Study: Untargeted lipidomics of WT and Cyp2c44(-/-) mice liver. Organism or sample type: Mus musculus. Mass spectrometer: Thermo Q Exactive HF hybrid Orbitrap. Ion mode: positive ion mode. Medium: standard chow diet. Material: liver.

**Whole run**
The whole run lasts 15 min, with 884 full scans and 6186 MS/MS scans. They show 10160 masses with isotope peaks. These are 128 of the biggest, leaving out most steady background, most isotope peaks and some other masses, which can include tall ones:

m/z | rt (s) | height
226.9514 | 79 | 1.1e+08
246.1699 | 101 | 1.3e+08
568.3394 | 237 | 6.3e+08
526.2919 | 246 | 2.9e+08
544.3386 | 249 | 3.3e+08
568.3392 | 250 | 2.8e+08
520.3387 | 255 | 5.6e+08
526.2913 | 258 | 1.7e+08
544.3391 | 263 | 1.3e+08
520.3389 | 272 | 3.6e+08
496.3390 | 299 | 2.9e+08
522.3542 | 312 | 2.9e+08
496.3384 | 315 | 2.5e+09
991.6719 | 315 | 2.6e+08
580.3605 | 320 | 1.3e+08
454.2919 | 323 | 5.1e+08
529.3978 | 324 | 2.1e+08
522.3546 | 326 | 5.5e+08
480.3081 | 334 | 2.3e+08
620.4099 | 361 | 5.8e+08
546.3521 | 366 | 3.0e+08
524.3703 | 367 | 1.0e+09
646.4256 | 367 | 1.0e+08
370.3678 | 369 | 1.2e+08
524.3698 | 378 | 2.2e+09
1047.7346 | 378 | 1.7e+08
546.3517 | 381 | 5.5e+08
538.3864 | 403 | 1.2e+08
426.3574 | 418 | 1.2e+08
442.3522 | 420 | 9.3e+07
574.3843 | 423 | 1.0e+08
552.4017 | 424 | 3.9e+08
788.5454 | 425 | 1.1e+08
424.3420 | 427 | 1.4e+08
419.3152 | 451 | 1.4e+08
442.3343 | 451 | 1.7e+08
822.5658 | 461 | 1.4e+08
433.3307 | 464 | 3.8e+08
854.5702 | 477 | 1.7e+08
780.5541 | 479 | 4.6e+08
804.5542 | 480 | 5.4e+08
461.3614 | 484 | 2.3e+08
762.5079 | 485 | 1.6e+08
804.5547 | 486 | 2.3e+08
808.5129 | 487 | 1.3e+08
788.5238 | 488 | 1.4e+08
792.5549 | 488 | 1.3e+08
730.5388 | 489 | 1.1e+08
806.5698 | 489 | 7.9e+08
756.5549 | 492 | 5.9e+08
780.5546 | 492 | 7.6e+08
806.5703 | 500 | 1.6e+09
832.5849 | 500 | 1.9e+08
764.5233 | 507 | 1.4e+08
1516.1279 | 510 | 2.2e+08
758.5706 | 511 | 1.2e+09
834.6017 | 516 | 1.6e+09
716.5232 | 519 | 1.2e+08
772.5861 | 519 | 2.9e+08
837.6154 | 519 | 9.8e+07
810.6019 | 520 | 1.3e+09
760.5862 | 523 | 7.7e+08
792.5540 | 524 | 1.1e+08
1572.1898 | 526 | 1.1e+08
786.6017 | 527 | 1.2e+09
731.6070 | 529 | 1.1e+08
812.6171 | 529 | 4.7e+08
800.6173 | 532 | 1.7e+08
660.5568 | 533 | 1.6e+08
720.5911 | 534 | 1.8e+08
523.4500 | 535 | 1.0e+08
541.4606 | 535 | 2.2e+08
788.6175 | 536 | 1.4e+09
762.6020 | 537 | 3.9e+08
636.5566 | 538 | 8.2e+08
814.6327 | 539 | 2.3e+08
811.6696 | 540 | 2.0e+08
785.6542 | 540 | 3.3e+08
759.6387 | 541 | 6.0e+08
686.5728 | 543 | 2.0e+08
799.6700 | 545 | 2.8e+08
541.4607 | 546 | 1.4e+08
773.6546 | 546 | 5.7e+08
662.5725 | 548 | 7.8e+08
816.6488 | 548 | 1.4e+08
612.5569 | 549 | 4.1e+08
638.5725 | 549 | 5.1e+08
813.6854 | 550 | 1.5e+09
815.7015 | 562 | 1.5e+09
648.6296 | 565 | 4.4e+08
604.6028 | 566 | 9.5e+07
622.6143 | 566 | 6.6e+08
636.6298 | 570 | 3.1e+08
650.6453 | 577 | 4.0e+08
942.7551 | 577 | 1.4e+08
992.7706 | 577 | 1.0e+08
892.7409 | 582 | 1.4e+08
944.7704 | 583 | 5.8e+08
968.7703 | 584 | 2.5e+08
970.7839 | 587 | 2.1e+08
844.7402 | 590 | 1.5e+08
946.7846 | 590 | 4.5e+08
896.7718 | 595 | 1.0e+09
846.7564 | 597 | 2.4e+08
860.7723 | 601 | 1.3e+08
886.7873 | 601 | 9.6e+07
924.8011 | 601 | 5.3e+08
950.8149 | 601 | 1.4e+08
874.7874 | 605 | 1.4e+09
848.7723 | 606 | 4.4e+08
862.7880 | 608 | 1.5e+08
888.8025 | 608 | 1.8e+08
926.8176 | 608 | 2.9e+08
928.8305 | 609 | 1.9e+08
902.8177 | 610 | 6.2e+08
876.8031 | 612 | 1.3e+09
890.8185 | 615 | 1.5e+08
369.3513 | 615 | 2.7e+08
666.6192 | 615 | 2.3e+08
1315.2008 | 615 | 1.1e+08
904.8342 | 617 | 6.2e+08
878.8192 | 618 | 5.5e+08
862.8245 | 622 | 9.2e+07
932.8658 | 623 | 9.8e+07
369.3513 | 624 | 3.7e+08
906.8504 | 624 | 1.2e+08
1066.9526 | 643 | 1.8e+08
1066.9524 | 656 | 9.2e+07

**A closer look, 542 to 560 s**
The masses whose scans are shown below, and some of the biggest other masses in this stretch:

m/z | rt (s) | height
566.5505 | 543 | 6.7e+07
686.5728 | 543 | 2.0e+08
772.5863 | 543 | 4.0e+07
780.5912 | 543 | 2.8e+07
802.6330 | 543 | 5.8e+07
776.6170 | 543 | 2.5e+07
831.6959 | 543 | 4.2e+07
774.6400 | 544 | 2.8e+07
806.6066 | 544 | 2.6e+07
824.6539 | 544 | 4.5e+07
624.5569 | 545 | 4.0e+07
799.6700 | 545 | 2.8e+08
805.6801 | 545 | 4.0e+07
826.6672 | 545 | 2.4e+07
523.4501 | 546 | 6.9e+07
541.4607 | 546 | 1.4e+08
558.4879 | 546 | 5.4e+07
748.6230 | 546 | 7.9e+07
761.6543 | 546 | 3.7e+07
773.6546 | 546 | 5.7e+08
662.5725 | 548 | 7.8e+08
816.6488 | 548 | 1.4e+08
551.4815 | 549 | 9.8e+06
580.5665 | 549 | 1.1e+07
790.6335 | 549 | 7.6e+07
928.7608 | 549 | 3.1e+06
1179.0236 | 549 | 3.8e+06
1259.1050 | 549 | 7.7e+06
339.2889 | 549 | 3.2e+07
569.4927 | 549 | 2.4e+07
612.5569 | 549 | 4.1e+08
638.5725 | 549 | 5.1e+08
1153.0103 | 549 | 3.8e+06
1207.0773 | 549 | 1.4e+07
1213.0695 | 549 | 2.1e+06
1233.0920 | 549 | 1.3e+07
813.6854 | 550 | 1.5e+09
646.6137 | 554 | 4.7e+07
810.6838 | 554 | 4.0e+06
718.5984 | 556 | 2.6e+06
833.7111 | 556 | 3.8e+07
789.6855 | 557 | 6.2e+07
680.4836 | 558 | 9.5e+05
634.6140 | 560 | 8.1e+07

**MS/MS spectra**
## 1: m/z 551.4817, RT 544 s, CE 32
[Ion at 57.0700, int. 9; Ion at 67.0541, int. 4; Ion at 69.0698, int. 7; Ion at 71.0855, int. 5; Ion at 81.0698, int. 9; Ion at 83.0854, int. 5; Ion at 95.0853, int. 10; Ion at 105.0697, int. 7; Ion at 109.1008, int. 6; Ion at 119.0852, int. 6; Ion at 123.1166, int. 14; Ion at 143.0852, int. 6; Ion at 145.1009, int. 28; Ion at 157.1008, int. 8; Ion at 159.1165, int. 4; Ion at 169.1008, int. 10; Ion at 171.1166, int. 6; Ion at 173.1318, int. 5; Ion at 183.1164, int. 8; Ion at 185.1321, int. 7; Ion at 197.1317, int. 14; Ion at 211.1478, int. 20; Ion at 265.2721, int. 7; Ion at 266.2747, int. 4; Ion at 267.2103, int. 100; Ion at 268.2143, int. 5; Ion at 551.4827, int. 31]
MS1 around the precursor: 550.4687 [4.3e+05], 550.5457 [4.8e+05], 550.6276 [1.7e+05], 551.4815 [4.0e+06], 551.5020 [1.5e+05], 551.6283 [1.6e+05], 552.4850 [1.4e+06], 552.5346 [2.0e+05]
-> Tentative composition C38H63O2+.
Chance of each structure for C38H62O2 [M+H]+: CCCCCCCCCCCCCCCCCC(=O)OCC=C(C)C=CC=C(C)C=CC1=C(C)C=CCC1(C)C (in silico), p=18% | none of these, p=82%
Peak formulas, by exact mass: 57.0700 C4H9+ | 67.0541 C5H7+ | 69.0698 C5H9+ | 71.0855 C5H11+ | 81.0698 C6H9+ | 83.0854 C6H11+ | 95.0853 C7H11+ | 105.0697 C8H9+ | 109.1008 C8H13+ | 119.0852 C9H11+ | 143.0852 C11H11+ | 145.1009 C11H13+ | 157.1008 C12H13+ | 159.1165 C12H15+ | 169.1008 C13H13+ | 171.1166 C13H15+ | 173.1318 C13H17+ | 183.1164 C14H15+ | 185.1321 C14H17+ | 197.1317 C15H17+ | 211.1478 C16H19+ | 267.2103 C20H27+ | 551.4827 C38H63O2+ (precursor)

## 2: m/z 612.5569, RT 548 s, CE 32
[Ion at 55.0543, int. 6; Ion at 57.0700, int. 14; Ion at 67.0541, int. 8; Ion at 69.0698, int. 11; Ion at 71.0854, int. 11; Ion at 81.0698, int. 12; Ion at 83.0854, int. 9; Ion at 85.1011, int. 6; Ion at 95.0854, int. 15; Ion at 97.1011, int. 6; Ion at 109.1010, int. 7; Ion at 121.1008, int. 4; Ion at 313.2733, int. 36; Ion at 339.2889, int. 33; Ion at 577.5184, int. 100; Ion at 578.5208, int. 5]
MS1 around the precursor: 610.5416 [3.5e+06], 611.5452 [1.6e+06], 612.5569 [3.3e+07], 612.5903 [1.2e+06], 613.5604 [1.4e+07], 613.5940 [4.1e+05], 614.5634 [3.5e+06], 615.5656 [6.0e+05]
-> DG 16:0_18:1, C37H70O5, [M+NH4]+; diacylglycerol by its class-specific fragments.
Peak formulas, by exact mass: 55.0543 C4H7+ | 57.0700 C4H9+ | 67.0541 C5H7+ | 69.0698 C5H9+ | 71.0854 C5H11+ | 81.0698 C6H9+ | 83.0854 C6H11+ | 85.1011 C6H13+ | 95.0854 C7H11+ | 97.1011 C7H13+ | 109.1010 C8H13+ | 313.2733 C19H37O3+ | 339.2889 C21H39O3+ | 577.5184 C37H69O4+ (H2O + NH3 lost)

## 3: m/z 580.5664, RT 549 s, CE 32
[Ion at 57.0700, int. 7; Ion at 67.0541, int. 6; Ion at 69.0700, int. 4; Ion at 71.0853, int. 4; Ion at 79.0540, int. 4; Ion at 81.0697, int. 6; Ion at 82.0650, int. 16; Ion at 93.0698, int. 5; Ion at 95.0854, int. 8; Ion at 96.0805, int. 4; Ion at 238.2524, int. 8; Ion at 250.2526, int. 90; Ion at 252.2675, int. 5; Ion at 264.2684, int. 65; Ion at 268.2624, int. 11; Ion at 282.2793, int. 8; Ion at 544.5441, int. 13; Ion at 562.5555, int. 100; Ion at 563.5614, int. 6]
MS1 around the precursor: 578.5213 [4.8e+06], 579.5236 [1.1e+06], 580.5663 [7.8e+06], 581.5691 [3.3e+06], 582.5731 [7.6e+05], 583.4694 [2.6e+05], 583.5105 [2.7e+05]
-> ceramide; Cer 37:1;O2; C37H73NO3; [M+H]+. Only the total of carbons and double bonds is known.
Peak formulas, by exact mass: 57.0700 C4H9+ | 67.0541 C5H7+ | 69.0700 C5H9+ | 71.0853 C5H11+ | 79.0540 C6H7+ | 81.0697 C6H9+ | 82.0650 C5H8N+ | 93.0698 C7H9+ | 95.0854 C7H11+ | 96.0805 C6H10N+ | 238.2524 C16H32N+ | 250.2526 C17H32N+ | 252.2675 C17H34N+ | 264.2684 C18H34N+ | 268.2624 C17H34NO+ | 282.2793 C18H36NO+ | 544.5441 C37H70NO+ (2 H2O lost) | 562.5555 C37H72NO2+ (H2O lost)

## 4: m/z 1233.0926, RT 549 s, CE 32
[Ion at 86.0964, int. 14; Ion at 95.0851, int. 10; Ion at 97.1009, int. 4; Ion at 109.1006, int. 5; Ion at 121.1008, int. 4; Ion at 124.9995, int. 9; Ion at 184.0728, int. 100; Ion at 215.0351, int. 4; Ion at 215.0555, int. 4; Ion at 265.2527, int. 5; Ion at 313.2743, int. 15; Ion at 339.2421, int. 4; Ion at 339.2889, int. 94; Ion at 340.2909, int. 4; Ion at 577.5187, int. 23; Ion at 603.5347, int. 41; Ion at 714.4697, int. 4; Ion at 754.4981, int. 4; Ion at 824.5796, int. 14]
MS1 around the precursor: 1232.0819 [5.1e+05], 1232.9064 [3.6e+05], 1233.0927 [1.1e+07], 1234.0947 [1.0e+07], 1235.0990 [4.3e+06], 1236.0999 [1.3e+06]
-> Low-mass fragments fit 95.0851 C7H11+, 86.0964 C5H12N+.

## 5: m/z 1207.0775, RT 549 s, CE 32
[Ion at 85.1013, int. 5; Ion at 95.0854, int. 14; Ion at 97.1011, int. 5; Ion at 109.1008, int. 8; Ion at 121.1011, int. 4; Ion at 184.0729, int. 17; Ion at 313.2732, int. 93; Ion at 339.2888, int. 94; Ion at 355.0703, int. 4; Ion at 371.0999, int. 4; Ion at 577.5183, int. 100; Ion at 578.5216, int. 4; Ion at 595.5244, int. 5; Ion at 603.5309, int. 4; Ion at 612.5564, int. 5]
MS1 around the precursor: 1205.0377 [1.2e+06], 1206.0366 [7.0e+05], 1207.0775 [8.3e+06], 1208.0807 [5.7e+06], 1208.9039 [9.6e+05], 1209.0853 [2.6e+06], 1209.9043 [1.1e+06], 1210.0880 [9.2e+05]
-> Elutes with scan 2, and the two masses fit one molecule, C37H70O5, as [M+NH4]+ there and [2M+NH4]+ here. The ion is then C74H144NO10+.
Peak formulas, by exact mass: 85.1013 C6H13+ | 95.0854 C7H11+ | 97.1011 C7H13+ | 109.1008 C8H13+ | 313.2732 C19H37O3+ | 339.2888 C21H39O3+

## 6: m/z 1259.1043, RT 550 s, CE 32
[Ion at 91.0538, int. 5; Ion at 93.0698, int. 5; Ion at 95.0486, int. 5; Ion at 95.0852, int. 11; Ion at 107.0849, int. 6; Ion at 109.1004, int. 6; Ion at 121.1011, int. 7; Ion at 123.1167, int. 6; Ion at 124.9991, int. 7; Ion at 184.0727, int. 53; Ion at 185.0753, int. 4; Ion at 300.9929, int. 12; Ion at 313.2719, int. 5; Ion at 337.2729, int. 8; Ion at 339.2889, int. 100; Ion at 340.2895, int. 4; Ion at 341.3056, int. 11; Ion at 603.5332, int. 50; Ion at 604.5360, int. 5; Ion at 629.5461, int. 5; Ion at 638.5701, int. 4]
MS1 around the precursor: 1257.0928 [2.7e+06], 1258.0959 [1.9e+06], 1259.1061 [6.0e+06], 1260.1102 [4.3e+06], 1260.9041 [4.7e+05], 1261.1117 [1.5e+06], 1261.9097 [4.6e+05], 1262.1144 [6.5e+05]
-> Low-mass fragments fit 109.1004 C8H13+, 107.0849 C8H11+, 95.0852 C7H11+, 93.0698 C7H9+.

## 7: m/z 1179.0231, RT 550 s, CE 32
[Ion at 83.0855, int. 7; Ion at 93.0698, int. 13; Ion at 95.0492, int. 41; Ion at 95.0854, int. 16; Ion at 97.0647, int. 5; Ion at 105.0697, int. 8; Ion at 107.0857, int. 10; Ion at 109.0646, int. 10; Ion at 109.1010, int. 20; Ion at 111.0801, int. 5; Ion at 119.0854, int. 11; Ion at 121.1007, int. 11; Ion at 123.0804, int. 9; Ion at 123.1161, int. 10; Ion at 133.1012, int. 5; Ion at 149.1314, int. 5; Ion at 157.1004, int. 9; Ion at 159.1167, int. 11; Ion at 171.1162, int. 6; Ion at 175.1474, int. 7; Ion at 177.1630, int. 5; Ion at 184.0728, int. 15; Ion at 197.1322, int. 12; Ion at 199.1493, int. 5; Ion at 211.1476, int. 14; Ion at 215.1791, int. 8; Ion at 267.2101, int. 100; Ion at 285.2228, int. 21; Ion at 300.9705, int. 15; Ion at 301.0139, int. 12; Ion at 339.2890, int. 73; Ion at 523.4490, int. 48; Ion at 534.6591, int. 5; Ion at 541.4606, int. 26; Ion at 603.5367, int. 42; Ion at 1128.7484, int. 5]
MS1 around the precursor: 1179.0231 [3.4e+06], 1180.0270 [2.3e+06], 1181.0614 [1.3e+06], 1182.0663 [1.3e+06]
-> Low-mass fragments fit 171.1162 C13H15+, 159.1167 C12H15+, 157.1004 C12H13+, 133.1012 C10H13+, 119.0854 C9H11+, 109.1010 C8H13+, 107.0857 C8H11+, 105.0697 C8H9+, 95.0854 C7H11+, 93.0698 C7H9+, 83.0855 C6H11+.

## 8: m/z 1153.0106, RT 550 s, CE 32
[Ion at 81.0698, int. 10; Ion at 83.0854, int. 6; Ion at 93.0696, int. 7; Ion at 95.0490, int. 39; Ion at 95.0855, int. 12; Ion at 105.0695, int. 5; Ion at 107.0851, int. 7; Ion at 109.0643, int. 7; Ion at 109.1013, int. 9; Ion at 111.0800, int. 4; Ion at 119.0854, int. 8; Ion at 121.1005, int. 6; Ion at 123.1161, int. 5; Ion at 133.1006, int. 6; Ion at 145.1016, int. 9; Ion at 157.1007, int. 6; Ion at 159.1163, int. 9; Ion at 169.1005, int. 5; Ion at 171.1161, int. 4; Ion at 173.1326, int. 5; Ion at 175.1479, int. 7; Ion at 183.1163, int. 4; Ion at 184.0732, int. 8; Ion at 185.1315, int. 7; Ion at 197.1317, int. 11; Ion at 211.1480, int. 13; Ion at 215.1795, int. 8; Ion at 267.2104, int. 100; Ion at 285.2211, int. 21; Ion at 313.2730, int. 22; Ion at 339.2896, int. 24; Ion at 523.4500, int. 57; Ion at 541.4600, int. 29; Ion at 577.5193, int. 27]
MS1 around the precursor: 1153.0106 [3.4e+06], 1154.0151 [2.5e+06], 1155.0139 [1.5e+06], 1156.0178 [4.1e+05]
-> Low-mass fragments fit 173.1326 C13H17+, 159.1163 C12H15+, 157.1007 C12H13+, 145.1016 C11H13+, 133.1006 C10H13+, 119.0854 C9H11+, 109.1013 C8H13+, 107.0851 C8H11+, 105.0695 C8H9+, 95.0855 C7H11+, 93.0696 C7H9+, 83.0854 C6H11+, 81.0698 C6H9+.

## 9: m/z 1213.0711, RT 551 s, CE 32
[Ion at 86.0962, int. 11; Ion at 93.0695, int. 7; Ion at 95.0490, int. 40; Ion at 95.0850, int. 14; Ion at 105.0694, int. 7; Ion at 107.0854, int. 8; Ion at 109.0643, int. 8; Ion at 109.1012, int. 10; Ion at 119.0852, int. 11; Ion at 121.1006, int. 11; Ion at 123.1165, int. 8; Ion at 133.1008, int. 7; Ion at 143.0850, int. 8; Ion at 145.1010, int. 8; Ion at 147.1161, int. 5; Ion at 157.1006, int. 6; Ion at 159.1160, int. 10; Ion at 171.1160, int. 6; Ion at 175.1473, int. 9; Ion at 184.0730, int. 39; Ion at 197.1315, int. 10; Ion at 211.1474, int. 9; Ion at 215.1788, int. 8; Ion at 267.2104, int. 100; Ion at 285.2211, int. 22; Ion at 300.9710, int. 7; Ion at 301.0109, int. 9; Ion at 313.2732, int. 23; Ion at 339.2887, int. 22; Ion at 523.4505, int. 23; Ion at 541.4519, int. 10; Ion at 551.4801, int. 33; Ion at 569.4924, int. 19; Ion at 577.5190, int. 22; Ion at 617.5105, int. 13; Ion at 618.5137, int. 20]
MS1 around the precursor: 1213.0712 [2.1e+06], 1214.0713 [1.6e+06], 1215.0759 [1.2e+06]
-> Low-mass fragments fit 171.1160 C13H15+, 159.1160 C12H15+, 157.1006 C12H13+, 147.1161 C11H15+, 145.1010 C11H13+, 143.0850 C11H11+, 133.1008 C10H13+, 119.0852 C9H11+, 109.1012 C8H13+, 107.0854 C8H11+, 105.0694 C8H9+, 95.0850 C7H11+, 93.0695 C7H9+, 86.0962 C5H12N+.

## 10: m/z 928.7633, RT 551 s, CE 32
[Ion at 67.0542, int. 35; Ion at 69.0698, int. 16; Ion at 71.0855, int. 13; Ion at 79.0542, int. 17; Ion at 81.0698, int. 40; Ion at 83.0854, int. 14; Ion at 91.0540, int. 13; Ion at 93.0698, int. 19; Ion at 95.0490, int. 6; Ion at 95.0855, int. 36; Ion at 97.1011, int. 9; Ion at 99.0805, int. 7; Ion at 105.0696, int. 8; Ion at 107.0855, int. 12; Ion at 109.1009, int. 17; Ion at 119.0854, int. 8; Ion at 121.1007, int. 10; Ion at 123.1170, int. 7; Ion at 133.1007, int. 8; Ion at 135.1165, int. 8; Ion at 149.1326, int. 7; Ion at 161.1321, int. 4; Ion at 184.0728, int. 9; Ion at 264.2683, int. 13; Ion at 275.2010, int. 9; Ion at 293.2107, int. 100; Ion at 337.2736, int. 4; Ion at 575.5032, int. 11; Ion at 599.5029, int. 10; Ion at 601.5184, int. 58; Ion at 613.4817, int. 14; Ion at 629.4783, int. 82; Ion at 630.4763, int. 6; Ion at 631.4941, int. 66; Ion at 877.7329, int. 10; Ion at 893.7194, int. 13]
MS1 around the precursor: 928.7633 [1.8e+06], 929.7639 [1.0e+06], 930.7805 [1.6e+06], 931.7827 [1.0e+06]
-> Tentative composition C57H102NO8+.
Peak formulas, by exact mass: 67.0542 C5H7+ | 69.0698 C5H9+ | 71.0855 C5H11+ | 79.0542 C6H7+ | 81.0698 C6H9+ | 83.0854 C6H11+ | 91.0540 C7H7+ | 93.0698 C7H9+ | 95.0490 C6H7O+ | 95.0855 C7H11+ | 97.1011 C7H13+ | 99.0805 C6H11O+ | 105.0696 C8H9+ | 107.0855 C8H11+ | 109.1009 C8H13+ | 119.0854 C9H11+ | 133.1007 C10H13+ | 135.1165 C10H15+ | 149.1326 C11H17+ | 161.1321 C12H17+ | 264.2683 C18H34N+ | 275.2010 C18H27O2+ | 293.2107 C18H29O3+ | 337.2736 C21H37O3+ | 575.5032 C37H67O4+ | 599.5029 C39H67O4+ | 601.5184 C39H69O4+ | 613.4817 C39H65O5+ | 629.4783 C39H65O6+ | 631.4941 C39H67O6+ | 877.7329 C53H99NO8+• | 893.7194 C57H97O7+ (H2O + NH3 lost)

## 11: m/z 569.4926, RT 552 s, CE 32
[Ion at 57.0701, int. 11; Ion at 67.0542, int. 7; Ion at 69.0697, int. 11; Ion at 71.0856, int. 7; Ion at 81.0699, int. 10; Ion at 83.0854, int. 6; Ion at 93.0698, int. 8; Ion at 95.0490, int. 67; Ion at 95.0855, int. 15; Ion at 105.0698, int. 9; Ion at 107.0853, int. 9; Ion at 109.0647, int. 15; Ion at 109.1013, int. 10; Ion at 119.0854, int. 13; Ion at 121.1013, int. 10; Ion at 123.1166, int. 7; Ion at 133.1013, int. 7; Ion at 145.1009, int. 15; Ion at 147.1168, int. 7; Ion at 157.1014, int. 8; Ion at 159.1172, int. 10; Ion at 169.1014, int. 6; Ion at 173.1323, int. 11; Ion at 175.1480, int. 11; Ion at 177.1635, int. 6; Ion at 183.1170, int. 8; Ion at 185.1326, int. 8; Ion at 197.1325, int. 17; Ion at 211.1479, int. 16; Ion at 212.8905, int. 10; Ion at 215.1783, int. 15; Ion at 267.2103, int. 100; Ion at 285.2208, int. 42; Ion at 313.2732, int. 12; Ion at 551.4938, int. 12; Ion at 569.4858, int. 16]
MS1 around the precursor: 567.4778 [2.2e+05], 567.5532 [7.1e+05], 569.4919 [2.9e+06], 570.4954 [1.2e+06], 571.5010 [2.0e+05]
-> Tentative composition C38H65O3+.
Peak formulas, by exact mass: 57.0701 C4H9+ | 67.0542 C5H7+ | 69.0697 C5H9+ | 71.0856 C5H11+ | 81.0699 C6H9+ | 83.0854 C6H11+ | 93.0698 C7H9+ | 95.0490 C6H7O+ | 95.0855 C7H11+ | 105.0698 C8H9+ | 107.0853 C8H11+ | 109.0647 C7H9O+ | 109.1013 C8H13+ | 119.0854 C9H11+ | 133.1013 C10H13+ | 145.1009 C11H13+ | 147.1168 C11H15+ | 157.1014 C12H13+ | 159.1172 C12H15+ | 169.1014 C13H13+ | 173.1323 C13H17+ | 175.1480 C13H19+ | 177.1635 C13H21+ | 183.1170 C14H15+ | 185.1326 C14H17+ | 197.1325 C15H17+ | 211.1479 C16H19+ | 215.1783 C16H23+ | 267.2103 C20H27+ | 285.2208 C20H29O+ | 313.2732 C19H37O3+ | 569.4858 C38H65O3+ (precursor)

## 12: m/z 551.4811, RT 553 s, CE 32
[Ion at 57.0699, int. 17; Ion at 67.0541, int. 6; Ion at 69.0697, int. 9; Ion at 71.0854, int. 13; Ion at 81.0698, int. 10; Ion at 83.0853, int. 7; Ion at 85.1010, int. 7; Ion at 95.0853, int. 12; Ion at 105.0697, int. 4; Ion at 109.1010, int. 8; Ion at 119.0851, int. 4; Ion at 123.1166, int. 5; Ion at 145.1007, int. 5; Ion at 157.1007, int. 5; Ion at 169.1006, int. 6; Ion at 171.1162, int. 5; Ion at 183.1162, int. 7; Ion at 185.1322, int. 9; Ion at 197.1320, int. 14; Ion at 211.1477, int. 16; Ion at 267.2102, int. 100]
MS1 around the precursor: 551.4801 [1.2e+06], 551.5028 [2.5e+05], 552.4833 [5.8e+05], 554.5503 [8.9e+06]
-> Tentative composition C38H63O2+.
Chance of each structure for C38H62O2 [M+H]+: CCCCCCCCCCCCCCCCCC(=O)OCC=C(C)C=CC=C(C)C=CC1=C(C)C=CCC1(C)C (in silico), p=18% | none of these, p=82%
Peak formulas, by exact mass: 57.0699 C4H9+ | 67.0541 C5H7+ | 69.0697 C5H9+ | 71.0854 C5H11+ | 81.0698 C6H9+ | 83.0853 C6H11+ | 85.1010 C6H13+ | 95.0853 C7H11+ | 105.0697 C8H9+ | 109.1010 C8H13+ | 119.0851 C9H11+ | 145.1007 C11H13+ | 157.1007 C12H13+ | 169.1006 C13H13+ | 171.1162 C13H15+ | 183.1162 C14H15+ | 185.1322 C14H17+ | 197.1320 C15H17+ | 211.1477 C16H19+ | 267.2102 C20H27+

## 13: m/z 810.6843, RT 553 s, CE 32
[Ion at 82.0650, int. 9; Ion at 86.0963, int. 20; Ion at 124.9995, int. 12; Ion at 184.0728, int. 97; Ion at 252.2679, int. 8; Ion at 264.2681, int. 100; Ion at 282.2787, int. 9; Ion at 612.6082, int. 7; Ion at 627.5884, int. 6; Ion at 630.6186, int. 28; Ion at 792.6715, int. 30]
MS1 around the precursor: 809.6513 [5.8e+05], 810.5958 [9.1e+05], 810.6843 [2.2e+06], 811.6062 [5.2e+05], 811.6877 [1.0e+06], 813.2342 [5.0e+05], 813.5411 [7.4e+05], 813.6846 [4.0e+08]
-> [M+H]+ of HexCer 18:1;O2/24:1, C48H91NO8 (rule-based lipid annotation).
Peak formulas, by exact mass: 82.0650 C5H8N+ | 252.2679 C17H34N+ | 264.2681 C18H34N+ | 282.2787 C18H36NO+ | 612.6082 C42H78NO+ | 627.5884 C39H79O5+ | 630.6186 C42H80NO2+ | 792.6715 C48H90NO7+ (H2O lost)

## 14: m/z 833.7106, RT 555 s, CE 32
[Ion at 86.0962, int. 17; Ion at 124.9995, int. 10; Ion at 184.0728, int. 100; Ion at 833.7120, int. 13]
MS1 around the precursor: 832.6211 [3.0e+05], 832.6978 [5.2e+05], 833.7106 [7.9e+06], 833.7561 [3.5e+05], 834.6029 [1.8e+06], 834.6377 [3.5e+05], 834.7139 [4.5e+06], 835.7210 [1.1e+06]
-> Likely formula C47H97N2O7P ([M+H]+, ion C47H98N2O7P+).
Peak formulas, by exact mass: 86.0962 C5H12N+ | 124.9995 C2H6O4P+ | 184.0728 C5H15NO4P+ | 833.7120 C47H98N2O7P+ (precursor)

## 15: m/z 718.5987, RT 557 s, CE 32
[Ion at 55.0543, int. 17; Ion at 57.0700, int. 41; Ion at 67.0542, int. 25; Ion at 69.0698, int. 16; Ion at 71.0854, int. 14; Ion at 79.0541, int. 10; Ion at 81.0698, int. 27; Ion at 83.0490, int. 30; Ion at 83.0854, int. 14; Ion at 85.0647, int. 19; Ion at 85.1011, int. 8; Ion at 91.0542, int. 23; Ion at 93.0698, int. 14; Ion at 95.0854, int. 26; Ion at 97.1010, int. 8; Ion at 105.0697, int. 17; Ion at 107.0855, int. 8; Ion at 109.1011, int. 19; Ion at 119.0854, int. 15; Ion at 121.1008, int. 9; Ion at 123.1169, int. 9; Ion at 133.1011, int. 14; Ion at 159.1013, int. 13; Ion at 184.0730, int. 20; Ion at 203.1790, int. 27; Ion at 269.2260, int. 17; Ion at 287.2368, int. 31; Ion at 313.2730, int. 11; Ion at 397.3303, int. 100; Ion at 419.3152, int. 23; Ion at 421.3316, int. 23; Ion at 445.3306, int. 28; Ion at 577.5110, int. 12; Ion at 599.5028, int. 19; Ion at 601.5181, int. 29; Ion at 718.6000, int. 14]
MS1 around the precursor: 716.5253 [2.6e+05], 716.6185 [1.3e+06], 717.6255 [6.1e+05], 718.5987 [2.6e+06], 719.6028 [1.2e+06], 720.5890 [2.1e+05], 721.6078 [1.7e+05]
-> Tentative composition C44H80NO6+.
Peak formulas, by exact mass: 55.0543 C4H7+ | 57.0700 C4H9+ | 67.0542 C5H7+ | 69.0698 C5H9+ | 71.0854 C5H11+ | 79.0541 C6H7+ | 81.0698 C6H9+ | 83.0490 C5H7O+ | 83.0854 C6H11+ | 85.0647 C5H9O+ | 85.1011 C6H13+ | 91.0542 C7H7+ | 93.0698 C7H9+ | 95.0854 C7H11+ | 97.1010 C7H13+ | 105.0697 C8H9+ | 107.0855 C8H11+ | 109.1011 C8H13+ | 119.0854 C9H11+ | 133.1011 C10H13+ | 159.1013 C8H15O3+ | 203.1790 C15H23+ | 269.2260 C20H29+ | 287.2368 C20H31O+ | 313.2730 C19H37O3+ | 397.3303 C24H45O4+ | 419.3152 C26H43O4+ | 421.3316 C26H45O4+ | 445.3306 C28H45O4+ | 599.5028 C39H67O4+ | 601.5181 C39H69O4+ | 718.6000 C44H80NO6+ (precursor)

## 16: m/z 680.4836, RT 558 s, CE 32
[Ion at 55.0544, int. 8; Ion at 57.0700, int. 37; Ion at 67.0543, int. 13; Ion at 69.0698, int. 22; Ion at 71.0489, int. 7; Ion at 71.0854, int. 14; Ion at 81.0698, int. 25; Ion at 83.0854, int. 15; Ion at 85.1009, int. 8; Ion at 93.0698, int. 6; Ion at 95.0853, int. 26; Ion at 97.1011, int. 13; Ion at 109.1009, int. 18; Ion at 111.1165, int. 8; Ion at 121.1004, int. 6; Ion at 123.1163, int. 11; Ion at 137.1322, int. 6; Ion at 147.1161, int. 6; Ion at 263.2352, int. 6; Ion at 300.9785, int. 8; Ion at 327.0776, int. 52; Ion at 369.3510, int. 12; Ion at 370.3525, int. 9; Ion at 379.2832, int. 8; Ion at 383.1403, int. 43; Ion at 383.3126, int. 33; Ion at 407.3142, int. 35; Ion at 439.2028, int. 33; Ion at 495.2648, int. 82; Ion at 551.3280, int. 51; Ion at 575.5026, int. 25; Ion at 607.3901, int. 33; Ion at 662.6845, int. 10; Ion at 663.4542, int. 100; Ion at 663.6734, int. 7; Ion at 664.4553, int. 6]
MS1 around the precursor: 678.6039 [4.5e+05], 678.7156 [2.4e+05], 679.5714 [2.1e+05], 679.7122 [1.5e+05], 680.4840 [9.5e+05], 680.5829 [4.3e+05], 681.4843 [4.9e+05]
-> Losses from the precursor: NH3 to 663.4542. Low-mass fragments fit 147.1161 C11H15+, 137.1322 C10H17+, 111.1165 C8H15+, 109.1009 C8H13+, 97.1011 C7H13+, 95.0853 C7H11+, 93.0698 C7H9+, 85.1009 C6H13+, 83.0854 C6H11+, 81.0698 C6H9+, 71.0854 C5H11+, 69.0698 C5H9+, 67.0543 C5H7+, 57.0700 C4H9+, 55.0544 C4H7+. Candidate ion formulas, none certain: C42H67NO4P+ 0.18.

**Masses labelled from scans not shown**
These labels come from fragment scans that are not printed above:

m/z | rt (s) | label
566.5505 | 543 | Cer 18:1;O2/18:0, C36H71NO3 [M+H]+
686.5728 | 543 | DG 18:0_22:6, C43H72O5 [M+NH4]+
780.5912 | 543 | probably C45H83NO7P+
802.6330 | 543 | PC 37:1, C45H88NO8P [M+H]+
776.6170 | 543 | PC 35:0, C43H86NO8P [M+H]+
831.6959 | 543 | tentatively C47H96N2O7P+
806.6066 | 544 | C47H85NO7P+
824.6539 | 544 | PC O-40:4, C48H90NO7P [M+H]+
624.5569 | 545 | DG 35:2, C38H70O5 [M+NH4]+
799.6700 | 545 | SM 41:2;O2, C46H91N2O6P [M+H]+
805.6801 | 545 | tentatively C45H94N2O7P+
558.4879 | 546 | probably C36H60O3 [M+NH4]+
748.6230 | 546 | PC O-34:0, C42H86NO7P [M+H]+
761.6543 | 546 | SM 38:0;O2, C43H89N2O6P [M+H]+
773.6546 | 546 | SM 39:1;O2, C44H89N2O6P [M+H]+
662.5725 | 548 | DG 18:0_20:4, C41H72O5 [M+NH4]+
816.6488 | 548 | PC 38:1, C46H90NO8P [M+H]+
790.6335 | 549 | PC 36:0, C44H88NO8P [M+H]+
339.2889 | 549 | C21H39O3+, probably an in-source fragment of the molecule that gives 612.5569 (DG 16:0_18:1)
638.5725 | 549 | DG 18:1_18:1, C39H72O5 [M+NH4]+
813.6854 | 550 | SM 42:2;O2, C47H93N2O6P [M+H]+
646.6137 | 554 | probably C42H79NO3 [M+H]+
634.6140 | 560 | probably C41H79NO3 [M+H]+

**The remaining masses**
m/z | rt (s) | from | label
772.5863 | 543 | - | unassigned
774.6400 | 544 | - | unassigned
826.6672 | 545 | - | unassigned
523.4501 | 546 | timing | probably [M+H-H2O]+ of the molecule that gives 558.4879 (C36H60O3)
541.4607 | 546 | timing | probably [M+H]+ of the molecule that gives 558.4879 (C36H60O3)
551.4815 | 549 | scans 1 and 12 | tentatively C38H63O2+
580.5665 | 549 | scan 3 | Cer 37:1;O2, C37H73NO3 [M+H]+
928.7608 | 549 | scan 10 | tentatively C57H102NO8+
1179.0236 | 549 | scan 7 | unassigned
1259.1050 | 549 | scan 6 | unassigned
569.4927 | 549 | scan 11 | tentatively C38H65O3+
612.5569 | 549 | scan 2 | DG 16:0_18:1, C37H70O5 [M+NH4]+
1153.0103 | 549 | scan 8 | unassigned
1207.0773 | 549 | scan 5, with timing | probably [2M+NH4]+ of the molecule that gives 612.5569 (DG 16:0_18:1)
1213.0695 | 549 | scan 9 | unassigned
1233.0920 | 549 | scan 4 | unassigned
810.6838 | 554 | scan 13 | HexCer 18:1;O2/24:1, C48H91NO8 [M+H]+
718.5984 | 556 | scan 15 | tentatively C44H80NO6+
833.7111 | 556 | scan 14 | probably C47H97N2O7P [M+H]+
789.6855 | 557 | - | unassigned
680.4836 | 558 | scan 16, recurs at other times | unassigned (perhaps background, or a peak's tail)

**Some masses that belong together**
- At 546 s, 3 masses probably come from one molecule, C36H60O3: 558.4879 [M+NH4]+, 541.4607 [M+H]+ and 523.4501 [M+H-H2O]+.
- At 549 s, 3 masses probably come from one molecule, DG 16:0_18:1 (C37H70O5): 612.5569 [M+NH4]+, 1207.0773 [2M+NH4]+ and 339.2889 fragment.